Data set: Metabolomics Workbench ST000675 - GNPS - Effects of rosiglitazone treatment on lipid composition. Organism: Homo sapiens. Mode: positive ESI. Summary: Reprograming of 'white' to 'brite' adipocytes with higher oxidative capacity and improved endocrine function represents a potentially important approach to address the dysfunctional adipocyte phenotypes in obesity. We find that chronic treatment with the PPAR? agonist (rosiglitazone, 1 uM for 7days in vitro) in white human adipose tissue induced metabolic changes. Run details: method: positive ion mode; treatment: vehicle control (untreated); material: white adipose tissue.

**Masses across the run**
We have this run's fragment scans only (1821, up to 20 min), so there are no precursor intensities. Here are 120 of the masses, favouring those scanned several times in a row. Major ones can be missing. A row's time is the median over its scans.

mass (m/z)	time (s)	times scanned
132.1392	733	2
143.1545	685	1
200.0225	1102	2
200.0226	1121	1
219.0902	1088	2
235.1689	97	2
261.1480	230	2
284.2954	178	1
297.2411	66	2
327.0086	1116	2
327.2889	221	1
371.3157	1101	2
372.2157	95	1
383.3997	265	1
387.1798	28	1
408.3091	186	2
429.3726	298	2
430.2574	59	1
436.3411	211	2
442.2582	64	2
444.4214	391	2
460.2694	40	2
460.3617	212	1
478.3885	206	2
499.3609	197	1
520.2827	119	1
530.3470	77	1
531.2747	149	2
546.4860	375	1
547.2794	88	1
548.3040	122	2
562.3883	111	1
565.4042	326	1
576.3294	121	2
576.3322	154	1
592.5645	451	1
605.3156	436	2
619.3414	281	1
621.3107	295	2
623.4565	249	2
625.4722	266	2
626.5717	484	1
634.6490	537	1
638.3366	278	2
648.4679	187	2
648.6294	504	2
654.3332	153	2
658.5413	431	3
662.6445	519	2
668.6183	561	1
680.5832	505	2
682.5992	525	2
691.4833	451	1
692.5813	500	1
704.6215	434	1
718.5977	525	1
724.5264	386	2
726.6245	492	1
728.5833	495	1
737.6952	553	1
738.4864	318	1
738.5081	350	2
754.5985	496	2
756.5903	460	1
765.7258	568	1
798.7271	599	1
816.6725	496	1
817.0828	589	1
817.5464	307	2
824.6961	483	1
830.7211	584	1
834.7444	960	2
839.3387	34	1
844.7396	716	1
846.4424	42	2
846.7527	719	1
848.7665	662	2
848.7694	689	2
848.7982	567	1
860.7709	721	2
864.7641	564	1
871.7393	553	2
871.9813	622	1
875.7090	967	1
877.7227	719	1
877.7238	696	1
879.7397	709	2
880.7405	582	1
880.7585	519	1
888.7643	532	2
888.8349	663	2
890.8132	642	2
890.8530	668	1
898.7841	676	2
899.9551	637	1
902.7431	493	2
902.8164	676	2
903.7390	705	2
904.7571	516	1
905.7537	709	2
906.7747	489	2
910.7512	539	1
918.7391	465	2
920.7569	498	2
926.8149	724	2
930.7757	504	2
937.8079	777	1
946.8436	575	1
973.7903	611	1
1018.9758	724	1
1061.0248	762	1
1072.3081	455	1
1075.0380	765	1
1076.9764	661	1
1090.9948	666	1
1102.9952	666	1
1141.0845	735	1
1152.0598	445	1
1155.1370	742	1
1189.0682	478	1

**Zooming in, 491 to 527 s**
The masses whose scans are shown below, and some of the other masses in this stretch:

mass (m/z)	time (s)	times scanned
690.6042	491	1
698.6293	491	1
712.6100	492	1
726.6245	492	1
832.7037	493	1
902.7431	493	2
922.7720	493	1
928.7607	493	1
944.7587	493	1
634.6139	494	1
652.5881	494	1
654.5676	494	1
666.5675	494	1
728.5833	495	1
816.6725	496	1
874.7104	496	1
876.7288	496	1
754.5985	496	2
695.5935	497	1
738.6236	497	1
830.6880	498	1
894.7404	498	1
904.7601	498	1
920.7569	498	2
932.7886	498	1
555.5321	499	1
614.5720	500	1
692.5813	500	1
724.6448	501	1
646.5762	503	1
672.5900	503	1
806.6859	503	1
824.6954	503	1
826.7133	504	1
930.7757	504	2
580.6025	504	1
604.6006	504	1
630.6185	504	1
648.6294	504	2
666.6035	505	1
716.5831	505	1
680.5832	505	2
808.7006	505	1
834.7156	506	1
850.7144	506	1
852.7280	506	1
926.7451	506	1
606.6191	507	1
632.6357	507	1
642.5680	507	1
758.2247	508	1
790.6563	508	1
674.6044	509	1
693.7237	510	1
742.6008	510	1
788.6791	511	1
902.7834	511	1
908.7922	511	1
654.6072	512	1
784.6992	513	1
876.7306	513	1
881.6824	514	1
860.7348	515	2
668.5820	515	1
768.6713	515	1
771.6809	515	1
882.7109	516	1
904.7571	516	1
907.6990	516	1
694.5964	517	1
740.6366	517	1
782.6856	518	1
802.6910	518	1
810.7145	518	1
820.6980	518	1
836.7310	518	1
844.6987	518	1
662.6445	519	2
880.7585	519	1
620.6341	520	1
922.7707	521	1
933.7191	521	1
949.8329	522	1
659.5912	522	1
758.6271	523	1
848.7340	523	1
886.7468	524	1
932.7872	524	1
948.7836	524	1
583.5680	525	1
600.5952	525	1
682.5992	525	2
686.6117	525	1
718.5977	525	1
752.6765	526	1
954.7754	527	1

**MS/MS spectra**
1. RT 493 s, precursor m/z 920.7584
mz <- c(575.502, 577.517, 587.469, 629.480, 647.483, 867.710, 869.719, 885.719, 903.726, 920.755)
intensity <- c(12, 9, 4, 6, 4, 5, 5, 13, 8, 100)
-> Best ion formula, uncertain: C55H102NO9+.
Peak assignments: 920.755 C55H102NO9+ (precursor); 903.726 C55H99O9+; 885.719 C55H97O8+; 867.710 C55H95O7+; 587.469 C37H63O5+; 577.517 C37H69O4+; 575.502 C37H67O4+

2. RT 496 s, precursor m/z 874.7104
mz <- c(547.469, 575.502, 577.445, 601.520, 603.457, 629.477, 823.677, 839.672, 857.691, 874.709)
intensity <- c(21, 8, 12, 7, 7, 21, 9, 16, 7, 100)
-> Ion formula C53H96NO8+; adduct and structure open. Class: Glycerolipids.
Peak assignments: 874.709 C53H96NO8+ (precursor); 857.691 C53H93O8+; 629.477 C39H65O6+; 601.520 C39H69O4+; 577.445 C35H61O6+; 575.502 C37H67O4+

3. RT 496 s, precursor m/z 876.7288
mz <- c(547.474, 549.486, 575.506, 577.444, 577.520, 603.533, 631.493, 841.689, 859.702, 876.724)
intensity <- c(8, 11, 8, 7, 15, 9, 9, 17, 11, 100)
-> Precursor loses NH3 to 859.702. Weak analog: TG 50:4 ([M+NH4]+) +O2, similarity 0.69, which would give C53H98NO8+.

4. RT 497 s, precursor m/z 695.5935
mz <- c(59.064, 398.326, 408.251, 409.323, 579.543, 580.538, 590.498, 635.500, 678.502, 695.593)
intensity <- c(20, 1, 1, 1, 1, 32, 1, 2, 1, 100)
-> Ion formula C41H79N2O6+; adduct and structure open. This ion alone may not settle the call.

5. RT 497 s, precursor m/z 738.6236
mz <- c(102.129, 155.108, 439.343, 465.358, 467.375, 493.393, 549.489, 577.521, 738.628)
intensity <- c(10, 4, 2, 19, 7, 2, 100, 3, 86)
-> Formula candidates: C44H84NO7+, score 0.70. The first would be C44H83NO7 as [M+H]+. If C44H84NO7+: assigned ions: 549.489 C35H65O4+, 467.375 C28H51O5+, 465.358 C28H49O5+, 155.108 C9H15O2+.

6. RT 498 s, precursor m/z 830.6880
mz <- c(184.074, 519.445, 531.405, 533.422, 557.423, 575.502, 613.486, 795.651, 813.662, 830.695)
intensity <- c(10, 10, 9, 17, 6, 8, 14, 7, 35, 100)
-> C51H92NO7+; most likely C51H88O7 as [M+NH4]+. No structure assigned. Class: Glycerolipids.
Peak assignments: 830.695 C51H92NO7+ (precursor); 813.662 C51H89O7+; 795.651 C51H87O6+; 613.486 C39H65O5+; 575.502 C37H67O4+; 557.423 C35H57O5+; 533.422 C33H57O5+; 531.405 C33H55O5+; 519.445 C33H59O4+

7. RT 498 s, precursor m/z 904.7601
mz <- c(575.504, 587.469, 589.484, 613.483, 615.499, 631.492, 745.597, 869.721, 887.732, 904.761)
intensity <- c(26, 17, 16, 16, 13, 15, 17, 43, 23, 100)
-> Best ion formula, uncertain: C55H102NO8+.
Peak assignments: 904.761 C55H102NO8+ (precursor); 887.732 C55H99O8+; 869.721 C55H97O7+; 745.597 C46H81O7+; 631.492 C39H67O6+; 615.499 C39H67O5+; 589.484 C37H65O5+; 587.469 C37H63O5+; 575.504 C37H67O4+

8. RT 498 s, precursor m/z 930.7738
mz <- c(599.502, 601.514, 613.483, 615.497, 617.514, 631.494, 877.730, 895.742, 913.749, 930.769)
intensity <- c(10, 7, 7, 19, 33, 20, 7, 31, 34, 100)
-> Precursor loses NH3 to 913.749, H2O + NH3 to 895.742.

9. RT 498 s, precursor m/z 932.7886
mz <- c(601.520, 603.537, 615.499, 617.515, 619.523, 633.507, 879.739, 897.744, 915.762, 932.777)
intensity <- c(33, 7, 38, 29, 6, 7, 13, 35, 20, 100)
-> Best ion formula, uncertain: C57H106NO8+.
Peak assignments: 915.762 C57H103O8+; 633.507 C39H69O6+; 619.523 C38H69NO5+•; 617.515 C39H69O5+; 615.499 C39H67O5+; 603.537 C39H71O4+; 601.520 C39H69O4+

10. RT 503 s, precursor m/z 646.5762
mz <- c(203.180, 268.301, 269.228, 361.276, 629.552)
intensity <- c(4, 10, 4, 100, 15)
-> Best ion formula, uncertain: C41H76NO4+.
Peak assignments: 629.552 C41H73O4+; 361.276 C23H37O3+; 269.228 C20H29+; 268.301 C18H38N+

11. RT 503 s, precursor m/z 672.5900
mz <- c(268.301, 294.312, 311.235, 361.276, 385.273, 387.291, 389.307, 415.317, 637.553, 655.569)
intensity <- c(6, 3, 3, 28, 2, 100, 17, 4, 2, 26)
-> C43H78NO4+; most likely C43H74O4 as [M+NH4]+. No structure assigned.
Peak assignments: 655.569 C43H75O4+; 389.307 C25H41O3+; 387.291 C25H39O3+; 361.276 C23H37O3+; 268.301 C18H38N+

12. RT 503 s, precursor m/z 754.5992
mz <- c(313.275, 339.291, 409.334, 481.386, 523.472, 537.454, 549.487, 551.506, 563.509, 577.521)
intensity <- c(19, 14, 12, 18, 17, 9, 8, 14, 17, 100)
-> Best ion formula, uncertain: C47H80NO6+.
Peak assignments: 577.521 C37H69O4+; 551.506 C35H67O4+; 549.487 C35H65O4+; 537.454 C33H61O5+; 523.472 C33H63O4+; 409.334 C25H45O4+; 339.291 C21H39O3+; 313.275 C19H37O3+

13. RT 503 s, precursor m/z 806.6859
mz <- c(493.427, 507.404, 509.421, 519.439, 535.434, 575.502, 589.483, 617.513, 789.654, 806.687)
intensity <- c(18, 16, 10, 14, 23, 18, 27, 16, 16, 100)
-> Best ion formula, uncertain: C49H92NO7+.
Peak assignments: 806.687 C49H92NO7+ (precursor); 617.513 C39H69O5+; 589.483 C37H65O5+; 575.502 C37H67O4+; 519.439 C33H59O4+; 509.421 C31H57O5+; 507.404 C31H55O5+; 493.427 C31H57O4+

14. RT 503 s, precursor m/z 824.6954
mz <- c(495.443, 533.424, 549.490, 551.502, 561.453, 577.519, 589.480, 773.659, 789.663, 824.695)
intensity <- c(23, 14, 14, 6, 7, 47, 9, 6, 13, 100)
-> Best ion formula, uncertain: C49H94NO8+. This ion alone may not settle the call.
Peak assignments: 824.695 C49H94NO8+ (precursor); 789.663 C49H89O7+; 773.659 C48H87NO6+•; 577.519 C37H69O4+; 551.502 C35H67O4+; 549.490 C35H65O4+; 495.443 C31H59O4+

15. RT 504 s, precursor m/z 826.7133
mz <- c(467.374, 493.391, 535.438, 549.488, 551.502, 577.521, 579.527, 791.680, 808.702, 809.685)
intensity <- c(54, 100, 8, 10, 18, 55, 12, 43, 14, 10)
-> Best ion formula, uncertain: C49H96NO8+. This scan alone may not settle the call.
Peak assignments: 809.685 C49H93O8+; 808.702 C49H94NO7+; 791.680 C49H91O7+; 577.521 C37H69O4+; 551.502 C35H67O4+; 549.488 C35H65O4+; 467.374 C28H51O5+

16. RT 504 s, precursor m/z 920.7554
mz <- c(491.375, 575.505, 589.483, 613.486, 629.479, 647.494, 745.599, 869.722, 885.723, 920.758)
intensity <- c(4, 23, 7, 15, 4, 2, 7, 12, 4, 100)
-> Best ion formula, uncertain: C55H102NO9+.
Peak assignments: 920.758 C55H102NO9+ (precursor); 885.723 C55H97O8+; 745.599 C46H81O7+; 647.494 C39H67O7+; 589.483 C37H65O5+; 575.505 C37H67O4+; 491.375 C30H51O5+

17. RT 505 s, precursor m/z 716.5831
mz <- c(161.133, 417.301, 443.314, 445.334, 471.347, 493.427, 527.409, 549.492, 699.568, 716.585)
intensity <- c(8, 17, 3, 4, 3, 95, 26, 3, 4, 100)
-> Best ion formula, uncertain: C44H78NO6+.
Peak assignments: 716.585 C44H78NO6+ (precursor); 527.409 C34H55O4+; 493.427 C31H57O4+; 417.301 C26H41O4+; 161.133 C12H17+

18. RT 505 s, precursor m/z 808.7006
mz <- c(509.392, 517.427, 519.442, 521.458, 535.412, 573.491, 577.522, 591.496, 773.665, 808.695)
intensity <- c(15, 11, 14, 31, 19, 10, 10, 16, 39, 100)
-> Precursor loses H2O + NH3 to 773.665.

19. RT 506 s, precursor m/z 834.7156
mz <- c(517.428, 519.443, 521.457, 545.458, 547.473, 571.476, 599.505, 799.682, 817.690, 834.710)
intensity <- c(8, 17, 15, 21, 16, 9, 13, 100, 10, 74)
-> Precursor loses NH3 to 817.690, H2O + NH3 to 799.682. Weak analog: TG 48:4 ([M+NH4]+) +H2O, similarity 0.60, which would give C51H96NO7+.

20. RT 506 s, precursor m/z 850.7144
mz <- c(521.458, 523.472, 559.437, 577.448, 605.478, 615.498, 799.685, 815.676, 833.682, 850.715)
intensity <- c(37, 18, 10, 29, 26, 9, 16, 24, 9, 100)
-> C51H96NO8+; most likely C51H92O8 as [M+NH4]+. No structure assigned.
Peak assignments: 850.715 C51H96NO8+ (precursor); 815.676 C51H91O7+; 605.478 C37H65O6+; 577.448 C35H61O6+; 523.472 C33H63O4+; 521.458 C33H61O4+

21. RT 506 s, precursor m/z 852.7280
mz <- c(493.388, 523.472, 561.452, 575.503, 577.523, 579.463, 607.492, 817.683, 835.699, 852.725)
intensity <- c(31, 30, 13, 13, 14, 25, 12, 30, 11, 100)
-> Best ion formula, uncertain: C51H98NO8+.
Peak assignments: 852.725 C51H98NO8+ (precursor); 607.492 C37H67O6+; 579.463 C35H63O6+; 577.523 C37H69O4+; 575.503 C37H67O4+; 523.472 C33H63O4+; 493.388 C30H53O5+

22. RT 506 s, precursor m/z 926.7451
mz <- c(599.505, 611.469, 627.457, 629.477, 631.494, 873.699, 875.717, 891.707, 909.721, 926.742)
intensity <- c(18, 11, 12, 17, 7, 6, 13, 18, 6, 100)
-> Best ion formula, uncertain: C57H100NO8+.
Peak assignments: 926.742 C57H100NO8+ (precursor); 909.721 C57H97O8+; 891.707 C57H95O7+; 873.699 C57H93O6+; 631.494 C39H67O6+; 629.477 C39H65O6+; 611.469 C39H63O5+; 599.505 C39H67O4+

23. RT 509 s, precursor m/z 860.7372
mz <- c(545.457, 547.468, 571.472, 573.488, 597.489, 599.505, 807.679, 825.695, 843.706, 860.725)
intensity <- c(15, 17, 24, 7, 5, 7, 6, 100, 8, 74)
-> C53H98NO7+; most likely C53H94O7 as [M+NH4]+. No structure assigned. Class: Glycerolipids.
Peak assignments: 843.706 C53H95O7+; 825.695 C53H93O6+; 599.505 C39H67O4+; 573.488 C37H65O4+; 571.472 C37H63O4+; 545.457 C35H61O4+

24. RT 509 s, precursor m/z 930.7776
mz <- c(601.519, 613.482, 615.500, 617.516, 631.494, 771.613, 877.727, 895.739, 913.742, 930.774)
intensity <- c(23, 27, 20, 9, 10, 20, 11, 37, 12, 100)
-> C57H104NO8+; most likely C57H100O8 as [M+NH4]+. No structure assigned. Class: Glycerolipids.
Peak assignments: 930.774 C57H104NO8+ (precursor); 895.739 C57H99O7+; 877.727 C57H97O6+; 771.613 C48H83O7+; 631.494 C39H67O6+; 617.516 C39H69O5+; 615.500 C39H67O5+; 613.482 C39H65O5+; 601.519 C39H69O4+

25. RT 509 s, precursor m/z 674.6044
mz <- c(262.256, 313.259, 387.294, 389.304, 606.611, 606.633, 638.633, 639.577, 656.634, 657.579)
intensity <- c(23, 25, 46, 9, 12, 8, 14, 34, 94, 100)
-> Best ion formula, uncertain: C43H80NO4+. This scan alone may not settle the call.

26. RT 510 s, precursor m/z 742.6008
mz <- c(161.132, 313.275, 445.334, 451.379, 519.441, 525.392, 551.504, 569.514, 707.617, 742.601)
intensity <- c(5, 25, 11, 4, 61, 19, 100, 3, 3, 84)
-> Small ions: 161.132 C12H17+. Formula candidates: C46H80NO6+, score 0.32.

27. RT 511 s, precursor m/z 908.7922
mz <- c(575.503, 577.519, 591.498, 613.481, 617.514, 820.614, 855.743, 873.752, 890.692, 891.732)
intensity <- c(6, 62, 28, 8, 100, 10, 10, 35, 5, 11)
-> Ion formula C55H106NO8+; adduct and structure open. Class: Glycerolipids.
Peak assignments: 873.752 C55H101O7+; 855.743 C55H99O6+; 591.498 C37H67O5+; 577.519 C37H69O4+; 575.503 C37H67O4+

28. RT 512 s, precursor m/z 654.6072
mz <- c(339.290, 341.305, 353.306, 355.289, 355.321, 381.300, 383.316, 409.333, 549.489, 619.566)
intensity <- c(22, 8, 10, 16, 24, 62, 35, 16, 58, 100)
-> Best ion formula, uncertain: C40H80NO5+. This scan alone may not settle the call.
Peak assignments: 619.566 C40H75O4+; 383.316 C23H43O4+; 355.321 C22H43O3+; 353.306 C22H41O3+; 341.305 C21H41O3+; 339.290 C21H39O3+

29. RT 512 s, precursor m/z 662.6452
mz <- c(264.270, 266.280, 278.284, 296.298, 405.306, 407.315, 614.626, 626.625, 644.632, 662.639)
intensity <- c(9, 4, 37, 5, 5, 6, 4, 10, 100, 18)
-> Tentatively the lipid Cer 43:2;O2 (C43H83NO3, [M+H]+).
Peak assignments: 662.639 C43H84NO3+ (precursor); 644.632 C43H82NO2+; 626.625 C43H80NO+; 278.284 C19H36N+; 264.270 C18H34N+

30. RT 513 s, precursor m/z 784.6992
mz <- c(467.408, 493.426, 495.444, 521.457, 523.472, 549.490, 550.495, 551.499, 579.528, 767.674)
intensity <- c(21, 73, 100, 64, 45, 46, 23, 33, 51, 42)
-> Best ion formula, uncertain: C47H94NO7+.

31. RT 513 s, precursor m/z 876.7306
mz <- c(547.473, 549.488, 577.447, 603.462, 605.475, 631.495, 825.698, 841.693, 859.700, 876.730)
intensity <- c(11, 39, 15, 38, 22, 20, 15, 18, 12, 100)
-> Best ion formula, uncertain: C53H98NO8+.
Peak assignments: 876.730 C53H98NO8+ (precursor); 859.700 C53H95O8+; 841.693 C53H93O7+; 631.495 C39H67O6+; 603.462 C37H63O6+; 577.447 C35H61O6+; 549.488 C35H65O4+; 547.473 C35H63O4+

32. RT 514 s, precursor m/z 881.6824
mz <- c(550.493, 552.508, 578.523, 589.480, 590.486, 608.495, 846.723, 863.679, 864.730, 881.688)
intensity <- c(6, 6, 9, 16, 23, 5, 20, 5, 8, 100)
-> Best ion formula, uncertain: C53H94NaO8+.
Peak assignments: 881.688 C53H94NaO8+ (precursor); 863.679 C53H92NaO7+; 589.480 C35H66NaO5+

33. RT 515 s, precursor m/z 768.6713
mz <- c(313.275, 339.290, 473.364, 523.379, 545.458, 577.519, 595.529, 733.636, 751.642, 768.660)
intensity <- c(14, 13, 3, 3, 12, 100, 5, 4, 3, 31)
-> Best ion formula, uncertain: C46H90NO7+.
Peak assignments: 595.529 C37H71O5+; 577.519 C37H69O4+; 339.290 C21H39O3+; 313.275 C19H37O3+

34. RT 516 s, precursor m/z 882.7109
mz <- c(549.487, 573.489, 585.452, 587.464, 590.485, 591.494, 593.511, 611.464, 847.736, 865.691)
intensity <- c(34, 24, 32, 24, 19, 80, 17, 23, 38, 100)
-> Best ion formula, uncertain: C53H97NNaO7+. This ion alone may not settle the call.
Peak assignments: 865.691 C53H94NaO7+; 611.464 C37H64NaO5+; 593.511 C35H70NaO5+; 587.464 C35H64NaO5+

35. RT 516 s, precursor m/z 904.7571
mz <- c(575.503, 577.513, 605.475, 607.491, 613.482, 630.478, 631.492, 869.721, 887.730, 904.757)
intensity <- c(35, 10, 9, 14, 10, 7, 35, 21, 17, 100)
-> Best ion formula, uncertain: C55H102NO8+.
Peak assignments: 904.757 C55H102NO8+ (precursor); 869.721 C55H97O7+; 631.492 C39H67O6+; 575.503 C37H67O4+

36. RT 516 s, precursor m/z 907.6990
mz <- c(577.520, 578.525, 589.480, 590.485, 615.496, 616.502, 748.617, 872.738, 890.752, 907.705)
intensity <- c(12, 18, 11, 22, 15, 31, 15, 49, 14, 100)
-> Ion formula C55H96NaO8+; adduct and structure open. Class: Glycerolipids. This ion alone may not settle the call.
Peak assignments: 907.705 C55H96NaO8+ (precursor); 615.496 C37H68NaO5+; 589.480 C35H66NaO5+

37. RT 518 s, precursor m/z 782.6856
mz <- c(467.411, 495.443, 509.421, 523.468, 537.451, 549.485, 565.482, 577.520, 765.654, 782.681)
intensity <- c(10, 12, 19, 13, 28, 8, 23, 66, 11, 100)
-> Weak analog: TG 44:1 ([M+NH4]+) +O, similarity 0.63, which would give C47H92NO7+.

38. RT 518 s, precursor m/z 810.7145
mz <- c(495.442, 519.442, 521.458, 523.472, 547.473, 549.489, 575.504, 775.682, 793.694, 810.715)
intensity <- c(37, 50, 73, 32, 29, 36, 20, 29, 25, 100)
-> Best ion formula, uncertain: C49H96NO7+.
Peak assignments: 810.715 C49H96NO7+ (precursor); 793.694 C49H93O7+; 775.682 C49H91O6+; 549.489 C35H65O4+; 523.472 C33H63O4+; 521.458 C33H61O4+; 495.442 C31H59O4+

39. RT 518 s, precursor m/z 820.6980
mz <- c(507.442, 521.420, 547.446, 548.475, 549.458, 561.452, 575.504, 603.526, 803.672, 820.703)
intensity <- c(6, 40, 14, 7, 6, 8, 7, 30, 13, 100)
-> Best ion formula, uncertain: C50H94NO7+.
Peak assignments: 820.703 C50H94NO7+ (precursor); 603.526 C38H69NO4+•; 575.504 C37H67O4+; 561.452 C35H61O5+; 521.420 C32H57O5+; 507.442 C32H59O4+

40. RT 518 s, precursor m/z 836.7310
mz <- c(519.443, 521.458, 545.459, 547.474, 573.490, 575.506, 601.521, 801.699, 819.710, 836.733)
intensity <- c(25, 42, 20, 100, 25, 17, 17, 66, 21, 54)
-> Best ion formula, uncertain: C51H98NO7+.
Peak assignments: 836.733 C51H98NO7+ (precursor); 819.710 C51H95O7+; 801.699 C51H93O6+; 575.506 C37H67O4+; 547.474 C35H63O4+; 521.458 C33H61O4+; 519.443 C33H59O4+

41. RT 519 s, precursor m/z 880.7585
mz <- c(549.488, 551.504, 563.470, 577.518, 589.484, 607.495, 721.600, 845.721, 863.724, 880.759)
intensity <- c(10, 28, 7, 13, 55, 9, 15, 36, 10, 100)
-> Ion formula C53H102NO8+; adduct and structure open.
Peak assignments: 880.759 C53H102NO8+ (precursor); 845.721 C53H97O7+; 721.600 C44H81O7+; 607.495 C37H67O6+; 577.518 C37H69O4+; 563.470 C35H63O5+; 551.504 C35H67O4+; 549.488 C35H65O4+

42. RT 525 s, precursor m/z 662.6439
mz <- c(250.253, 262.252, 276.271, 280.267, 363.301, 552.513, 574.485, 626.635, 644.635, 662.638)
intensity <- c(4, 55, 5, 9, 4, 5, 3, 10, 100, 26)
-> C43H84NO3+; most likely C43H83NO3 as [M+H]+. No structure assigned. This scan alone may not settle the call.
Peak assignments: 644.635 C43H82NO2+; 276.271 C19H34N+; 262.252 C18H32N+; 250.253 C17H32N+

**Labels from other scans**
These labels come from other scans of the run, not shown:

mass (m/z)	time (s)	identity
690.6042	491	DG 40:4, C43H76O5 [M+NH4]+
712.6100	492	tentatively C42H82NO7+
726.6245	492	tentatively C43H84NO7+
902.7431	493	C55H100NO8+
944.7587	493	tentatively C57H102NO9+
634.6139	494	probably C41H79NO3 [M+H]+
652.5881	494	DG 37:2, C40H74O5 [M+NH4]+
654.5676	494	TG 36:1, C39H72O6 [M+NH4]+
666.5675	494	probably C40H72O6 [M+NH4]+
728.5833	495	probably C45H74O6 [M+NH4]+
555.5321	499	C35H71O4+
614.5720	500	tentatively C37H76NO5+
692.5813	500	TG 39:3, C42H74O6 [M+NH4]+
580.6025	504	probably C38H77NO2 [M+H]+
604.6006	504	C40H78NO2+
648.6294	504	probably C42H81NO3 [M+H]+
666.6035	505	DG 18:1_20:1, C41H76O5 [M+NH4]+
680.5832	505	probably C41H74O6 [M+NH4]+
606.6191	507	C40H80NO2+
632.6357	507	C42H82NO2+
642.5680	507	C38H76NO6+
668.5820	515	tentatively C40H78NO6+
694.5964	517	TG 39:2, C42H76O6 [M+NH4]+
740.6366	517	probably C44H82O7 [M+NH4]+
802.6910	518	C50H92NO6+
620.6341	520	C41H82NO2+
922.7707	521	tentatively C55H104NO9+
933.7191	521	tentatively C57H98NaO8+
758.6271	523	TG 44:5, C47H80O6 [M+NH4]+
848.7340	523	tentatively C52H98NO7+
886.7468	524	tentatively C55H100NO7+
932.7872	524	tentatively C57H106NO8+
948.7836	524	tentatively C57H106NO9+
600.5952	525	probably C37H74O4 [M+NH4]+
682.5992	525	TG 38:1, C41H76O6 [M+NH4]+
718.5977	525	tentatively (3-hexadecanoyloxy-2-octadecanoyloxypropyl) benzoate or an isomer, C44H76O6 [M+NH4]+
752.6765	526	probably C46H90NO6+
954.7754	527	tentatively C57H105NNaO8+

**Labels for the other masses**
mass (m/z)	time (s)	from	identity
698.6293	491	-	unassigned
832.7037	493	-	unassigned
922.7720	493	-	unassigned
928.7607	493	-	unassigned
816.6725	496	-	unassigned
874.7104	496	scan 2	C53H96NO8+
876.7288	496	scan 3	unassigned
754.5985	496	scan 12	tentatively C47H80NO6+
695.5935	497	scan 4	probably C41H79N2O6+
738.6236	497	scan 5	unassigned
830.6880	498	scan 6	probably C51H88O7 [M+NH4]+
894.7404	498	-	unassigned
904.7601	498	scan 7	tentatively C55H102NO8+
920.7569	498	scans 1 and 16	tentatively C55H102NO9+
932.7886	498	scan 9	tentatively C57H106NO8+
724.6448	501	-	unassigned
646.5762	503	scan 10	tentatively C41H76NO4+
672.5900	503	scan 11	probably C43H74O4 [M+NH4]+
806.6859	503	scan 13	tentatively C49H92NO7+
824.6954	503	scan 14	tentatively C49H94NO8+
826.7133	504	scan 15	tentatively C49H96NO8+
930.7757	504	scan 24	probably C57H100O8 [M+NH4]+
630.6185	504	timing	probably [M+H-H2O]+ of the molecule that gives 648.6294 (C42H81NO3)
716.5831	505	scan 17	tentatively C44H78NO6+
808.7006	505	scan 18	unassigned
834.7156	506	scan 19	unassigned
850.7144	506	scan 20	probably C51H92O8 [M+NH4]+
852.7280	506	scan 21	tentatively C51H98NO8+
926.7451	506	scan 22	tentatively C57H100NO8+
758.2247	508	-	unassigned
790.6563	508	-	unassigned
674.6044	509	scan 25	tentatively C43H80NO4+
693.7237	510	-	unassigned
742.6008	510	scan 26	unassigned
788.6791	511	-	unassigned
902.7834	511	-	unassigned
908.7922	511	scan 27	C55H106NO8+
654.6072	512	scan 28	tentatively C40H80NO5+
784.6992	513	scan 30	tentatively C47H94NO7+
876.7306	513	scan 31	tentatively C53H98NO8+
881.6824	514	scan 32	tentatively C53H94NaO8+
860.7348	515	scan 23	probably C53H94O7 [M+NH4]+
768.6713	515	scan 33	tentatively C46H90NO7+
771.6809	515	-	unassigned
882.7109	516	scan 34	tentatively C53H97NNaO7+
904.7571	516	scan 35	tentatively C55H102NO8+
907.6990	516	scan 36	probably C55H96NaO8+
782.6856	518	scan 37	unassigned
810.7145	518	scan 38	tentatively C49H96NO7+
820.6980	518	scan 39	tentatively C50H94NO7+
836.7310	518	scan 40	tentatively C51H98NO7+
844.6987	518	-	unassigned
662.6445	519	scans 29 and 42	tentatively Cer 43:2;O2, C43H83NO3 [M+H]+
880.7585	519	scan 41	C53H102NO8+
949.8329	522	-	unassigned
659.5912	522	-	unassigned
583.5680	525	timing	probably [M+H]+ of the molecule that gives 600.5952 (C37H74O4)
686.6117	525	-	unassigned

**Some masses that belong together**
- At 504 s, 2 masses probably come from one molecule, C42H81NO3: 648.6294 [M+H]+ and 630.6185 [M+H-H2O]+.
- At 525 s, 2 masses probably come from one molecule, C37H74O4: 600.5952 [M+NH4]+ and 583.5680 [M+H]+.